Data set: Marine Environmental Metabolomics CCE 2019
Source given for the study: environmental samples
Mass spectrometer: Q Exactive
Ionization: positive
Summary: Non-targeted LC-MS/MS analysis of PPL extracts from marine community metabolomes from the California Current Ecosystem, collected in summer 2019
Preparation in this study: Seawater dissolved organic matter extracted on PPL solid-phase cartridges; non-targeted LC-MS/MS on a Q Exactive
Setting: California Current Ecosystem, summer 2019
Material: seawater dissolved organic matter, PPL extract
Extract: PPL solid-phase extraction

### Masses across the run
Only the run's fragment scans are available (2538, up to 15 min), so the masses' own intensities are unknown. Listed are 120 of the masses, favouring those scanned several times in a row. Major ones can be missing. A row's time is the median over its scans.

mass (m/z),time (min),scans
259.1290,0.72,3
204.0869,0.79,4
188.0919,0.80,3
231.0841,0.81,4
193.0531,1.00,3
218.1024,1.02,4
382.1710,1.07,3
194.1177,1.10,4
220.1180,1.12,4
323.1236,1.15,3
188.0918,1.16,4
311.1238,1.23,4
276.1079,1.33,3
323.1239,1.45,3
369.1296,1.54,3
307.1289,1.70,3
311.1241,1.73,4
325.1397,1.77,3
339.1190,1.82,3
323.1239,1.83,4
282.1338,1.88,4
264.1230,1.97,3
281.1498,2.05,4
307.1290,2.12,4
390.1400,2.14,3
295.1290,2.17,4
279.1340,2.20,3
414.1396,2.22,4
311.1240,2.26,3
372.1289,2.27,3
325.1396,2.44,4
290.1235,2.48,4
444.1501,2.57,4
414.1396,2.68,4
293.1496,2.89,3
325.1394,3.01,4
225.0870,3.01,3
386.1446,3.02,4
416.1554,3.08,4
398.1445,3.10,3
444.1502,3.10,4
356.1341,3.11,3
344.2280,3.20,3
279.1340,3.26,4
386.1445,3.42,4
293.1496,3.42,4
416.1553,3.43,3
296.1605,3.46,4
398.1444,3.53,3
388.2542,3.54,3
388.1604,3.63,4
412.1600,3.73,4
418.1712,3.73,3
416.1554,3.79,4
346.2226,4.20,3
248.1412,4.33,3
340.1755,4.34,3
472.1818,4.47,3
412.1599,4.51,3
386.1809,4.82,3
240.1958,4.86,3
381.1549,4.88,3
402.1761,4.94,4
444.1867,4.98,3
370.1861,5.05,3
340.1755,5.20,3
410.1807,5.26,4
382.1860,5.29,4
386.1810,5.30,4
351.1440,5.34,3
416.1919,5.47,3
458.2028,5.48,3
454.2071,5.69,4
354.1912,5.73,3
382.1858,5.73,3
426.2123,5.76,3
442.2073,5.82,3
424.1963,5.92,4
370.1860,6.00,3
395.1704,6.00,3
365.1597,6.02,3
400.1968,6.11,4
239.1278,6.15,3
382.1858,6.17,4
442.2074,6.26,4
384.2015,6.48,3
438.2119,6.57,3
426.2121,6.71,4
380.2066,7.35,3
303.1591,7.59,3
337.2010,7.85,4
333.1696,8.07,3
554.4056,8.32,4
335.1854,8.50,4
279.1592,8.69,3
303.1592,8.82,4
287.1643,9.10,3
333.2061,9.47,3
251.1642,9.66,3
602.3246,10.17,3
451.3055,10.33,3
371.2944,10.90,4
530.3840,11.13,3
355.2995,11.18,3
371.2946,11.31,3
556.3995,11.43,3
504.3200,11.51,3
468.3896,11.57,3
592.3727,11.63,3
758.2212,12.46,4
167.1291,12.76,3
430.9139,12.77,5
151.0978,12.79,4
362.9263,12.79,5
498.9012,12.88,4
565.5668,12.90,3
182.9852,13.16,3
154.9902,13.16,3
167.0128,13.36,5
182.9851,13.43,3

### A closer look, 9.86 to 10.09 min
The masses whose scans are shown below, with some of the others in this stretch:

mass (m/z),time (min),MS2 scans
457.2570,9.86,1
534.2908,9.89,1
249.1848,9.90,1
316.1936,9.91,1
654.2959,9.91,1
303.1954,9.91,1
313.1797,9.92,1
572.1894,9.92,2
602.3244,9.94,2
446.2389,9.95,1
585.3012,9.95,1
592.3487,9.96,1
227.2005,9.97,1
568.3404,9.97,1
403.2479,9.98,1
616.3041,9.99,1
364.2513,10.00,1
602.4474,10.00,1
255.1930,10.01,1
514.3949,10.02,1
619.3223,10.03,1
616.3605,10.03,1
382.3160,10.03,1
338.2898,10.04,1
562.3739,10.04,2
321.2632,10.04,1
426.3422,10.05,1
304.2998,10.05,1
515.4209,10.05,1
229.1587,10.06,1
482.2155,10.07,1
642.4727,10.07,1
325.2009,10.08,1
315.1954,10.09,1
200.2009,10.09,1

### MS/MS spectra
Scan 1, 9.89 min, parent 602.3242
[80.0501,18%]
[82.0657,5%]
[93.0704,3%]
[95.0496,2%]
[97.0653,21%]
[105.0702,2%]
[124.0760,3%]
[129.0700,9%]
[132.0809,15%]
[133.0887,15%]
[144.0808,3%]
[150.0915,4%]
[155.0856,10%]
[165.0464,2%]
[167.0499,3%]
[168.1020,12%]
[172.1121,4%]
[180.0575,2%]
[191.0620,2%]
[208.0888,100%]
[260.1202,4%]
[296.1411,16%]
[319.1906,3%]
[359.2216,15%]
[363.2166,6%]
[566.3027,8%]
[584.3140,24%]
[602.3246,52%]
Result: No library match. Tentative formulas, best first: C33H49NO7P+ 0.85. If right, neutral C33H48NO7P, [M+H]+. If C33H49NO7P+: peaks explained: 584.3140 C33H47NO6P+, 566.3027 C33H45NO5P+, 359.2216 C22H31O4+, 296.1411 C15H23NO3P+, 172.1121 C12H14N+, 168.1020 C9H14NO2+, 155.0856 C12H11+, 132.0809 C9H10N+, 129.0700 C10H9+, 97.0653 C6H9O+, 82.0657 C5H8N+, 80.0501 C5H6N+. Neutral losses: H2O to 584.3140.

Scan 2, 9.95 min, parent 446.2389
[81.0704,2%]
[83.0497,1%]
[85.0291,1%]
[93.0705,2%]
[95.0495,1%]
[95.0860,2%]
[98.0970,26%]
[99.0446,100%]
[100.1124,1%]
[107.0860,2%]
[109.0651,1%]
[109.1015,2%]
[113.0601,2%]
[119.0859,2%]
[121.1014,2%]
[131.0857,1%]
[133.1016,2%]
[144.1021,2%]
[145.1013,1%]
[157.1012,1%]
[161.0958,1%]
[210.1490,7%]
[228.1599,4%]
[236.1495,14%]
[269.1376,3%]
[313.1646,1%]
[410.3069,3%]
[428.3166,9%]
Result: Best ion formula, uncertain: C21H36NO9+. Confidence 0.81.
Peak assignments:
99.0446 C5H7O2+
210.1490 C12H20NO2+
236.1495 C10H22NO5+

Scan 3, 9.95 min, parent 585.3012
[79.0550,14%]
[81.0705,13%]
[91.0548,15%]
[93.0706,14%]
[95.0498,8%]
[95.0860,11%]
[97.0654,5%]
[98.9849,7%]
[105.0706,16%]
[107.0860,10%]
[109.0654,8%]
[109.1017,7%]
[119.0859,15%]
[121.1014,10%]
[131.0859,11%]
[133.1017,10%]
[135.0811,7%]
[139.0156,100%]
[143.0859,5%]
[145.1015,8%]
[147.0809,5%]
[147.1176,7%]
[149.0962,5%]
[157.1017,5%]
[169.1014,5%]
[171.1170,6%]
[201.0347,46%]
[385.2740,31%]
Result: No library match. Formula: undetermined. By mass alone: 171.1170 C13H15+, 149.0962 C10H13O+, 147.1176 C11H15+, 143.0859 C11H11+, 135.0811 C9H11O+, 131.0859 C10H11+, 119.0859 C9H11+, 109.1017 C8H13+, 109.0654 C7H9O+, 107.0860 C8H11+, 97.0654 C6H9O+, 95.0860 C7H11+, 95.0498 C6H7O+, 91.0548 C7H7+, 81.0705 C6H9+. Possible markers: 91.0548 (benzyl or tropylium).

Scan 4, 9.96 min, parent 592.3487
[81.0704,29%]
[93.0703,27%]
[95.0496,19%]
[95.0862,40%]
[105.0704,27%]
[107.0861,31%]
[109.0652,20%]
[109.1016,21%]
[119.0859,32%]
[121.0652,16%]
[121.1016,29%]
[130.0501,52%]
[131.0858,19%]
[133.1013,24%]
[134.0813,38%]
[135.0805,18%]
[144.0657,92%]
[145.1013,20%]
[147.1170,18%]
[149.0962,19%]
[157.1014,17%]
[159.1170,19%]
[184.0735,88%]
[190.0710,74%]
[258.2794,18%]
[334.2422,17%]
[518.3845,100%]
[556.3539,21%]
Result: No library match. Formula: undetermined. By mass alone: 159.1170 C12H15+, 149.0962 C10H13O+, 147.1170 C11H15+, 144.0657 C6H10NO3+, 135.0805 C9H11O+, 134.0813 C5H12NO3+, 131.0858 C10H11+, 130.0501 C5H8NO3+, 121.0652 C8H9O+, 119.0859 C9H11+, 109.1016 C8H13+, 109.0652 C7H9O+, 107.0861 C8H11+, 105.0704 C8H9+, 95.0862 C7H11+, 95.0496 C6H7O+, 93.0703 C7H9+, 81.0704 C6H9+.

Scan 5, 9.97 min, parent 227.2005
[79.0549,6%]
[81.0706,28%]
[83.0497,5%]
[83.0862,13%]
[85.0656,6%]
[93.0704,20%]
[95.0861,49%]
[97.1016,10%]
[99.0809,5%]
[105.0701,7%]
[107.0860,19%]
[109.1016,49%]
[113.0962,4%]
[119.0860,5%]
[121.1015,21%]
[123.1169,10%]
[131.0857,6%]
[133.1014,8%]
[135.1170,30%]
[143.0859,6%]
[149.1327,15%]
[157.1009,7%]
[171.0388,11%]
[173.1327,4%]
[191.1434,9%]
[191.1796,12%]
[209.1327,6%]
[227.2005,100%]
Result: Likely formula C14H26O2 ([M+H]+, ion C14H27O2+). Confidence 0.91.
Peak assignments:
79.0549 C6H7+
81.0706 C6H9+ (C8H18O2 lost)
83.0497 C5H7O+ (C9H20O lost)
83.0862 C6H11+ (C8H16O2 lost)
85.0656 C5H9O+ (C9H18O lost)
93.0704 C7H9+
95.0861 C7H11+ (C7H16O2 lost)
97.1016 C7H13+ (C7H14O2 lost)
99.0809 C6H11O+ (C8H16O lost)
105.0701 C8H9+
107.0860 C8H11+
109.1016 C8H13+ (C6H14O2 lost)
113.0962 C7H13O+ (C7H14O lost)
119.0860 C9H11+
123.1169 C9H15+ (C5H12O2 lost)
149.1327 C11H17+
191.1796 C14H23+ (2 H2O lost)
227.2005 C14H27O2+ precursor
Chance of each structure for C14H26O2 [M+H]+:
14-hydroxytetradec-9-en-2-one, CC(=O)CCCCCCC=CCCCCO: 12%
none of these: 88%

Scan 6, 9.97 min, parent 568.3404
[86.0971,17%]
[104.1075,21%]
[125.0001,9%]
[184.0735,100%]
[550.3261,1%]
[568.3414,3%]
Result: Lipid: LPC 22:6 (C30H50NO7P, [M+H]+).
Peak assignments:
86.0971 C5H12N+
104.1075 C5H14NO+
125.0001 C2H6O4P+
184.0735 C5H15NO4P+
568.3414 C30H51NO7P+ precursor

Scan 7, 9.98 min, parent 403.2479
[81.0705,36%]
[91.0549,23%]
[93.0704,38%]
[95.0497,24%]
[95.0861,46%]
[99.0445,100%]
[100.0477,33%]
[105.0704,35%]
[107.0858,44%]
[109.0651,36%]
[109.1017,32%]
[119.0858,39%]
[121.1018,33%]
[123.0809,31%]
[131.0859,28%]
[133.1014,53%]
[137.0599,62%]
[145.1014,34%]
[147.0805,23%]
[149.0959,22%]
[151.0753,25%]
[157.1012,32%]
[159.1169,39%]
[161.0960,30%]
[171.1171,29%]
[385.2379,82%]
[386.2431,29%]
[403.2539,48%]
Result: Likely formula C24H34O5 ([M+H]+, ion C24H35O5+). Confidence 0.83.
Peak assignments:
81.0705 C6H9+
91.0549 C7H7+
93.0704 C7H9+
95.0497 C6H7O+
95.0861 C7H11+
99.0445 C5H7O2+
105.0704 C8H9+
107.0858 C8H11+
109.0651 C7H9O+
109.1017 C8H13+
119.0858 C9H11+
123.0809 C8H11O+
131.0859 C10H11+
137.0599 C8H9O2+
147.0805 C10H11O+
149.0959 C10H13O+
151.0753 C9H11O2+
159.1169 C12H15+
161.0960 C11H13O+
171.1171 C13H15+
385.2379 C24H33O4+ (H2O lost)
Chance of each structure for C24H34O5 [M+H]+:
CC1(C2CCC3C4CCC5CC(=O)C(=CO)CC5(C)C4C(=O)CC32C)OCCO1: 6%
Aspernidgulene B2, CC=C(C)C(O)C(C)=CC(C)=CC=CC=CC1(C)C(C)C(=O)OC1C(C)C(=O)O: 6%
none of these: 88%

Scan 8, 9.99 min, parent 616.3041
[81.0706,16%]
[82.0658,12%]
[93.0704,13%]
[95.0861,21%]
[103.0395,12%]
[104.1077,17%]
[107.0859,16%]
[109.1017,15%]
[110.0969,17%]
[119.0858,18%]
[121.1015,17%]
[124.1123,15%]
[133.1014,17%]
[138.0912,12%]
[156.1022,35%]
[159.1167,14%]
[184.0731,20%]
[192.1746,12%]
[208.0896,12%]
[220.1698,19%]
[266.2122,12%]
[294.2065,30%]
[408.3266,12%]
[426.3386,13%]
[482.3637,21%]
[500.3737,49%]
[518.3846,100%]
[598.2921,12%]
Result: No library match. Formula: undetermined. By mass alone: 159.1167 C12H15+, 156.1022 C8H14NO2+, 138.0912 C8H12NO+, 124.1123 C8H14N+, 119.0858 C9H11+, 110.0969 C7H12N+, 109.1017 C8H13+, 107.0859 C8H11+, 103.0395 C4H7O3+, 95.0861 C7H11+, 93.0704 C7H9+, 82.0658 C5H8N+.

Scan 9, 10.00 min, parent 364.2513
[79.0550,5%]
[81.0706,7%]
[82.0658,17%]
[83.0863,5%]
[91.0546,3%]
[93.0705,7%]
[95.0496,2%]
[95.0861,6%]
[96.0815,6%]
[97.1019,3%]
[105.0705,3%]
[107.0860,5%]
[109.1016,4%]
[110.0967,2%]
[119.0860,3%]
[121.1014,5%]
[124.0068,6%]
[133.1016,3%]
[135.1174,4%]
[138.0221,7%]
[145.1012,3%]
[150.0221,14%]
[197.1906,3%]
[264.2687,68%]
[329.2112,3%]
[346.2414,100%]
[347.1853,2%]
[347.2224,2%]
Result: Likely formula C18H37NO4S ([M+H]+, ion C18H38NO4S+). Confidence 0.89.
Peak assignments:
79.0550 C6H7+
81.0706 C6H9+
82.0658 C5H8N+
83.0863 C6H11+
93.0705 C7H9+
95.0861 C7H11+
96.0815 C6H10N+
107.0860 C8H11+
124.0068 C2H6NO3S+
138.0221 C3H8NO3S+
150.0221 C4H8NO3S+
264.2687 C18H34N+
346.2414 C18H36NO3S+ (H2O lost)
Chance of each structure for C18H37NO4S [M+H]+:
CCCCCCCCCCCCCC=CC(O)C(N)CS(=O)(=O)O (in silico): 20%
none of these: 80%

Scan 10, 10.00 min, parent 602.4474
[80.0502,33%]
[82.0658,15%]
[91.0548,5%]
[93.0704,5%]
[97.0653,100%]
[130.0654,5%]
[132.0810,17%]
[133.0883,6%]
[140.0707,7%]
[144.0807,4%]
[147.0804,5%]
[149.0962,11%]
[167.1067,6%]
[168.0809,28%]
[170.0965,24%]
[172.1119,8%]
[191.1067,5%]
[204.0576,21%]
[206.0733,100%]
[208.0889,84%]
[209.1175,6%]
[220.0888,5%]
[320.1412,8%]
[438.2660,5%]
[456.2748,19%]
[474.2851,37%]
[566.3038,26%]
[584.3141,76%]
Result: The ion is C29H64NO11+. This scan alone may not settle the call. Confidence 0.97.
Peak assignments:
91.0548 C7H7+
93.0704 C7H9+
97.0653 C6H9O+
147.0804 C10H11O+
149.0962 C10H13O+
167.1067 C10H15O2+
168.0809 C12H10N+
170.0965 C12H12N+
172.1119 C12H14N+
191.1067 C12H15O2+
208.0889 C15H12O+•
209.1175 C12H17O3+

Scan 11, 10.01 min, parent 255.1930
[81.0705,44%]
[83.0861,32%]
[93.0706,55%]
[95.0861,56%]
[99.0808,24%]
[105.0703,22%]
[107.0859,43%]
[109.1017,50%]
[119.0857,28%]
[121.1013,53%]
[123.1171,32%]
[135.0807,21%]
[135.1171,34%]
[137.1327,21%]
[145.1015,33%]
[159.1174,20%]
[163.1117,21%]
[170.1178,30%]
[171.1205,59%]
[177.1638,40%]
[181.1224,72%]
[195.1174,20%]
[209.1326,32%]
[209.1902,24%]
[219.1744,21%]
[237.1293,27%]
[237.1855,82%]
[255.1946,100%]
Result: Best ion formula, uncertain: C15H27O3+. Confidence 0.80.
Peak assignments:
81.0705 C6H9+ (C9H18O3 lost)
83.0861 C6H11+ (C9H16O3 lost)
93.0706 C7H9+ (C8H18O3 lost)
95.0861 C7H11+ (C8H16O3 lost)
99.0808 C6H11O+ (C9H16O2 lost)
105.0703 C8H9+
107.0859 C8H11+ (C7H16O3 lost)
109.1017 C8H13+ (C7H14O3 lost)
119.0857 C9H11+
123.1171 C9H15+ (C6H12O3 lost)
135.0807 C9H11O+
135.1171 C10H15+ (C5H12O3 lost)
137.1327 C10H17+ (C5H10O3 lost)
159.1174 C12H15+
177.1638 C13H21+ (C2H6O3 lost)
181.1224 C11H17O2+ (C4H10O lost)
209.1902 C14H25O+ (CH2O2 lost)
219.1744 C15H23O+ (2 H2O lost)
237.1855 C15H25O2+ (H2O lost)
255.1946 C15H27O3+ precursor

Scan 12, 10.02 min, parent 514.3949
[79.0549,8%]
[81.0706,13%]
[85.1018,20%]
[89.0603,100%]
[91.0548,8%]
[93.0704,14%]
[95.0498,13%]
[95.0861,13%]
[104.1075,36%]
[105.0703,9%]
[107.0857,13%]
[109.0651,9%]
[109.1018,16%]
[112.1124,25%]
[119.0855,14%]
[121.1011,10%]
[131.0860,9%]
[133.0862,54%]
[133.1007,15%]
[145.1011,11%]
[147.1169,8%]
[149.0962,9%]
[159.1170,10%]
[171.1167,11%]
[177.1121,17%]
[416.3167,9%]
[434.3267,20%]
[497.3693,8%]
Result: The ion is C25H56NO9+. Confidence 1.00.
Peak assignments:
79.0549 C6H7+
81.0706 C6H9+
85.1018 C6H13+
89.0603 C4H9O2+
91.0548 C7H7+
93.0704 C7H9+
95.0498 C6H7O+
95.0861 C7H11+
105.0703 C8H9+
107.0857 C8H11+
109.0651 C7H9O+
109.1018 C8H13+
119.0855 C9H11+
131.0860 C10H11+
147.1169 C11H15+
149.0962 C10H13O+
159.1170 C12H15+
171.1167 C13H15+
177.1121 C8H17O4+
497.3693 C25H53O9+ (NH3 lost)

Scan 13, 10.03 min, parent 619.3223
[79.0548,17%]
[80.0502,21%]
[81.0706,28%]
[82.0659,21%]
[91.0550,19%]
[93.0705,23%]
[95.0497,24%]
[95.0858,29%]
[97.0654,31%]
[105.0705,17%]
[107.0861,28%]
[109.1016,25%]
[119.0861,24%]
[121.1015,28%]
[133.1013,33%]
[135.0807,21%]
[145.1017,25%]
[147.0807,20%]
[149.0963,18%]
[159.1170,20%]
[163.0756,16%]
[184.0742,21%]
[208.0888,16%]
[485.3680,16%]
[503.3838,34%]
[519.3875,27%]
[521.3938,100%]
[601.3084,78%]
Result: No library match. Formula: undetermined. By mass alone: 159.1170 C12H15+, 149.0963 C10H13O+, 135.0807 C9H11O+, 119.0861 C9H11+, 109.1016 C8H13+, 107.0861 C8H11+, 105.0705 C8H9+, 97.0654 C6H9O+, 95.0858 C7H11+, 95.0497 C6H7O+, 93.0705 C7H9+, 79.0548 C6H7+.

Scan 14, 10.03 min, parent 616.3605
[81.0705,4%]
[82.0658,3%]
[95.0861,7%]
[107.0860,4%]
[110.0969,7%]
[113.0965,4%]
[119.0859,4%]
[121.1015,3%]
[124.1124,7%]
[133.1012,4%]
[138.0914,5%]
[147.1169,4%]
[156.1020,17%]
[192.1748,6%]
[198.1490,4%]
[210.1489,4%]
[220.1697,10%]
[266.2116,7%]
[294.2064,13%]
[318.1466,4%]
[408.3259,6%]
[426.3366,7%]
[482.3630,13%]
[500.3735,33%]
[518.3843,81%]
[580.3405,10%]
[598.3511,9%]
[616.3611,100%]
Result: Likely formula C31H54NO9P ([M+H]+, ion C31H55NO9P+). This ion alone may not settle the call. Confidence 0.71.
Peak assignments:
81.0705 C6H9+
95.0861 C7H11+
107.0860 C8H11+
110.0969 C7H12N+
113.0965 C7H13O+
119.0859 C9H11+
124.1124 C8H14N+
138.0914 C8H12NO+
147.1169 C11H15+
156.1020 C8H14NO2+
192.1748 C13H22N+
198.1490 C11H20NO2+
210.1489 C12H20NO2+
220.1697 C14H22NO+
266.2116 C16H28NO2+
294.2064 C17H28NO3+
318.1466 C14H25NO5P+
408.3259 C28H42NO+
426.3366 C28H44NO2+
518.3843 C31H52NO5+ (H3PO4 lost)
580.3405 C31H51NO7P+ (2 H2O lost)
598.3511 C31H53NO8P+ (H2O lost)
616.3611 C31H55NO9P+ precursor

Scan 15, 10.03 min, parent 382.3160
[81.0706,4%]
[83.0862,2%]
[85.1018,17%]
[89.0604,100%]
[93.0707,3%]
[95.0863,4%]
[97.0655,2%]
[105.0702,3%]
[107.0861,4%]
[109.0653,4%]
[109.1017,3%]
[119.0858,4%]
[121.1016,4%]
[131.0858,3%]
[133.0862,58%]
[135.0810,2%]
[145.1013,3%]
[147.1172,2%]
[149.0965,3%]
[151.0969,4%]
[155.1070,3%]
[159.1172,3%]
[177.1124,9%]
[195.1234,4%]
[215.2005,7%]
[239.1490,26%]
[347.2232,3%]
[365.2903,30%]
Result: Likely formula C19H40O6 ([M+NH4]+, ion C19H44NO6+). Confidence 0.97.
Peak assignments:
85.1018 C6H13+
89.0604 C4H9O2+
107.0861 C8H11+
109.0653 C7H9O+
119.0858 C9H11+
177.1124 C8H17O4+
239.1490 C10H23O6+ (C9H21N lost)
365.2903 C19H41O6+ (NH3 lost)

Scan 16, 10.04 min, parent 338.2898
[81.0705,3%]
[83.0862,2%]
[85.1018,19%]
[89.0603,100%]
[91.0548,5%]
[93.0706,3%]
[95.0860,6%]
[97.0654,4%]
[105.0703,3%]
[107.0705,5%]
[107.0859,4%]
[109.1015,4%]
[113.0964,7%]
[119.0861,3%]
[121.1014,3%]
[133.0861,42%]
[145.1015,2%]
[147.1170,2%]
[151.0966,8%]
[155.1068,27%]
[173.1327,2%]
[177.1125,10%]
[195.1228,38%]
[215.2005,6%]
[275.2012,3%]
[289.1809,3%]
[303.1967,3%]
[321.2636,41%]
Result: Likely formula C17H36O5 ([M+NH4]+, ion C17H40NO5+). Confidence 0.96. Class: Organooxygen compounds.
Peak assignments:
85.1018 C6H13+
91.0548 C7H7+
95.0860 C7H11+
97.0654 C6H9O+
107.0705 C4H11O3+
113.0964 C7H13O+
151.0966 C6H15O4+ (C11H25NO lost)
155.1068 C9H15O2+
195.1228 C8H19O5+ (C9H21N lost)
321.2636 C17H37O5+ (NH3 lost)
Chance of each structure for C17H36O5 [M+NH4]+:
2-[2-[2-(2-nonoxyethoxy)ethoxy]ethoxy]ethanol, CCCCCCCCCOCCOCCOCCOCCO: 34%
2-[2-[2-[2-(7-methyloctoxy)ethoxy]ethoxy]ethoxy]ethanol, CC(C)CCCCCCOCCOCCOCCOCCO: 6%
none of these: 60%

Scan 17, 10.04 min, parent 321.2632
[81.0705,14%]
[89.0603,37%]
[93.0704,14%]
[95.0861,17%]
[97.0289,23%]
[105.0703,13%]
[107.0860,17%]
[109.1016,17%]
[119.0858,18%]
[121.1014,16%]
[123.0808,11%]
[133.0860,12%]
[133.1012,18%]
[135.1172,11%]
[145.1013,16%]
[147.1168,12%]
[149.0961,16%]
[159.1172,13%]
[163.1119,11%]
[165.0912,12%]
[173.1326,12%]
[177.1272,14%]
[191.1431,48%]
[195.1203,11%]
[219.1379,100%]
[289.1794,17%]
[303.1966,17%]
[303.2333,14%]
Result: Elutes with scan 16, and the two masses fit one molecule, C17H36O5, as [M+NH4]+ there and [M+H]+ here. The ion is then C17H37O5+.
Peak assignments:
81.0705 C6H9+
93.0704 C7H9+
95.0861 C7H11+
97.0289 C5H5O2+
105.0703 C8H9+
107.0860 C8H11+
109.1016 C8H13+
119.0858 C9H11+
123.0808 C8H11O+
135.1172 C10H15+
147.1168 C11H15+
149.0961 C10H13O+
159.1172 C12H15+
163.1119 C11H15O+
173.1326 C13H17+
Chance of each structure for C17H36O5 [M+H]+:
2-[2-[2-(2-nonoxyethoxy)ethoxy]ethoxy]ethanol, CCCCCCCCCOCCOCCOCCOCCO: 44%
2-[2-[2-[2-(7-methyloctoxy)ethoxy]ethoxy]ethoxy]ethanol, CC(C)CCCCCCOCCOCCOCCOCCO: 4%
2-[2-[2-[2-(2-methyloctoxy)ethoxy]ethoxy]ethoxy]ethanol, CCCCCCC(C)COCCOCCOCCOCCO: 3%
2-[2-[2-[2-(3-methyloctoxy)ethoxy]ethoxy]ethoxy]ethanol, CCCCCC(C)CCOCCOCCOCCOCCO: 3%
2-[2-[2-[2-(6-methyloctoxy)ethoxy]ethoxy]ethoxy]ethanol, CCC(C)CCCCCOCCOCCOCCOCCO: 3%
none of these: 43%

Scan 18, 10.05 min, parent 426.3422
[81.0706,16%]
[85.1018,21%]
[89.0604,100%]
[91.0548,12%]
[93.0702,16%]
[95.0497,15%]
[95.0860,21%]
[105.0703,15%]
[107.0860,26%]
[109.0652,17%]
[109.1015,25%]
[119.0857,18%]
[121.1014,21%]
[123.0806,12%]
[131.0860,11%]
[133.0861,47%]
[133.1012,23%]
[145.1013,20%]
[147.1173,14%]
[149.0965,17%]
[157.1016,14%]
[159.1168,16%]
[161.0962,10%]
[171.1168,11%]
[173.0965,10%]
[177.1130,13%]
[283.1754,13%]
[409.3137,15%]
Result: Likely formula C21H44O7 ([M+NH4]+, ion C21H48NO7+). Confidence 0.88. Class: Organooxygen compounds. This scan alone may not settle the call.
Peak assignments:
81.0706 C6H9+
85.1018 C6H13+
89.0604 C4H9O2+
91.0548 C7H7+
93.0702 C7H9+
95.0497 C6H7O+
95.0860 C7H11+
105.0703 C8H9+
107.0860 C8H11+
109.0652 C7H9O+
109.1015 C8H13+
119.0857 C9H11+
123.0806 C8H11O+
131.0860 C10H11+
147.1173 C11H15+
149.0965 C10H13O+
159.1168 C12H15+
161.0962 C11H13O+
171.1168 C13H15+
173.0965 C12H13O+
177.1130 C8H17O4+
283.1754 C12H27O7+ (C9H21N lost)
Chance of each structure for C21H44O7 [M+NH4]+:
CCCCCCCCCOCCOCCOCCOCCOCCOCCO: 18%
none of these: 82%

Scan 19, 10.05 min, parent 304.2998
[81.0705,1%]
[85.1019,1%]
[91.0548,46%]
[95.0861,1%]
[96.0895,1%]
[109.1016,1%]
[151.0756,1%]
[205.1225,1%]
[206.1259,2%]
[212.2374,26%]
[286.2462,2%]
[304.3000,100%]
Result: The ion is C21H38N+. Confidence 1.00. Class: Benzene and substituted derivatives.
Peak assignments:
91.0548 C7H7+
212.2374 C14H30N+ (C7H8 lost)
304.3000 C21H38N+ precursor

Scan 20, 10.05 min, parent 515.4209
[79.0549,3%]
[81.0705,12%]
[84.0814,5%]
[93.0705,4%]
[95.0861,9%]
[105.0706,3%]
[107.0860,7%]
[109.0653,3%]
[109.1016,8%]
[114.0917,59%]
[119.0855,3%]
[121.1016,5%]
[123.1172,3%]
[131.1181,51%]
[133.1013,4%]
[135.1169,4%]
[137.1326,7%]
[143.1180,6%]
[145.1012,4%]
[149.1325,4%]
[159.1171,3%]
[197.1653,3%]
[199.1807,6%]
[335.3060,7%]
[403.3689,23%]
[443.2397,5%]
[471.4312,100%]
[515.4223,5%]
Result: Likely formula C32H54N2O3 ([M+H]+, ion C32H55N2O3+). Confidence 0.94. Class: Prenol lipids.
Peak assignments:
81.0705 C6H9+
84.0814 C5H10N+
93.0705 C7H9+
95.0861 C7H11+
107.0860 C8H11+
109.1016 C8H13+
114.0917 C6H12NO+
131.1181 C6H15N2O+
135.1169 C10H15+
137.1326 C10H17+
143.1180 C7H15N2O+
199.1807 C11H23N2O+
335.3060 C21H39N2O+ (C11H16O2 lost)
403.3689 C26H47N2O+ (C6H8O2 lost)
471.4312 C31H55N2O+ (CO2 lost)
515.4223 C32H55N2O3+ precursor

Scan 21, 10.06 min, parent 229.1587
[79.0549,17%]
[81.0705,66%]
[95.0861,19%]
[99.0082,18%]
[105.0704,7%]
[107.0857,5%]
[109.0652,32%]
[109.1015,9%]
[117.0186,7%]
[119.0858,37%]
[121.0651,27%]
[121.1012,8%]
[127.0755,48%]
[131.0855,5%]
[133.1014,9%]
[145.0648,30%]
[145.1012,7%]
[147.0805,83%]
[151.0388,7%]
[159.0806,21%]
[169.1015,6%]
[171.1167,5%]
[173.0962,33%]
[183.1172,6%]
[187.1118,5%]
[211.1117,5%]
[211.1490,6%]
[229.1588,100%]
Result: The ion is C16H21O+. Confidence 0.99.
Peak assignments:
79.0549 C6H7+ (C10H14O lost)
81.0705 C6H9+ (C10H12O lost)
95.0861 C7H11+ (C9H10O lost)
105.0704 C8H9+ (C8H12O lost)
107.0857 C8H11+ (C8H10O lost)
109.0652 C7H9O+ (C9H12 lost)
109.1015 C8H13+ (C8H8O lost)
119.0858 C9H11+ (C7H10O lost)
121.0651 C8H9O+ (C8H12 lost)
131.0855 C10H11+ (C6H10O lost)
145.0648 C10H9O+ (C6H12 lost)
147.0805 C10H11O+ (C6H10 lost)
159.0806 C11H11O+ (C5H10 lost)
169.1015 C13H13+ (C3H8O lost)
171.1167 C13H15+ (C3H6O lost)
173.0962 C12H13O+ (C4H8 lost)
183.1172 C14H15+ (C2H6O lost)
187.1118 C13H15O+ (C3H6 lost)
211.1490 C16H19+ (H2O lost)
229.1588 C16H21O+ precursor

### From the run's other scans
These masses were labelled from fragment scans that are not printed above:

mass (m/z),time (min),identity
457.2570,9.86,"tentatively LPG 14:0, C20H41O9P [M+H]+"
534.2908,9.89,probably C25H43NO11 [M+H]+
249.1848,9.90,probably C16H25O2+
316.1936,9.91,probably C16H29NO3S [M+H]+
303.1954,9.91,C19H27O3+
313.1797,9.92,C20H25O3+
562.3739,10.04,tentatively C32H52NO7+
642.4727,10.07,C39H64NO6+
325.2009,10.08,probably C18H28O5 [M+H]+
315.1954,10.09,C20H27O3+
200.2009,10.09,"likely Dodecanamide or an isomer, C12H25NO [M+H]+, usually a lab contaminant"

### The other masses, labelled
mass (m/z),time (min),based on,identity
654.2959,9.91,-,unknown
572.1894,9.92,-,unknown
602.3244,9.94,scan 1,unknown
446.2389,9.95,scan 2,tentatively C21H36NO9+
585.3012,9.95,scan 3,unknown
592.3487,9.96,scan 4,unknown
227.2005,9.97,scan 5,probably C14H26O2 [M+H]+
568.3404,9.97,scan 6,"LPC 22:6, C30H50NO7P [M+H]+"
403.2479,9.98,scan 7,probably C24H34O5 [M+H]+
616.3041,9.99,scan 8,unknown
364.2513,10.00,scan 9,probably C18H37NO4S [M+H]+
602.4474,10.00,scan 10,probably C29H64NO11+
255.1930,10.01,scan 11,tentatively C15H27O3+
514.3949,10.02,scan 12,C25H56NO9+
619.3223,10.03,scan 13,unknown
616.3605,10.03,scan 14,probably C31H54NO9P [M+H]+
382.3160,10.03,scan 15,probably C19H40O6 [M+NH4]+
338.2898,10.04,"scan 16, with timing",probably [M+NH4]+ of the molecule that gives 321.2632 (C17H36O5)
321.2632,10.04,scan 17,probably C17H36O5 [M+H]+
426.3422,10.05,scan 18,probably C21H44O7 [M+NH4]+
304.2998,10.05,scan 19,C21H38N+
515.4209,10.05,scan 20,probably C32H54N2O3 [M+H]+
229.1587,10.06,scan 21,C16H21O+
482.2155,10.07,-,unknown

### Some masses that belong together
- At 10.04 min, 2 masses probably come from one molecule, C17H36O5: 321.2632 [M+H]+ and 338.2898 [M+NH4]+.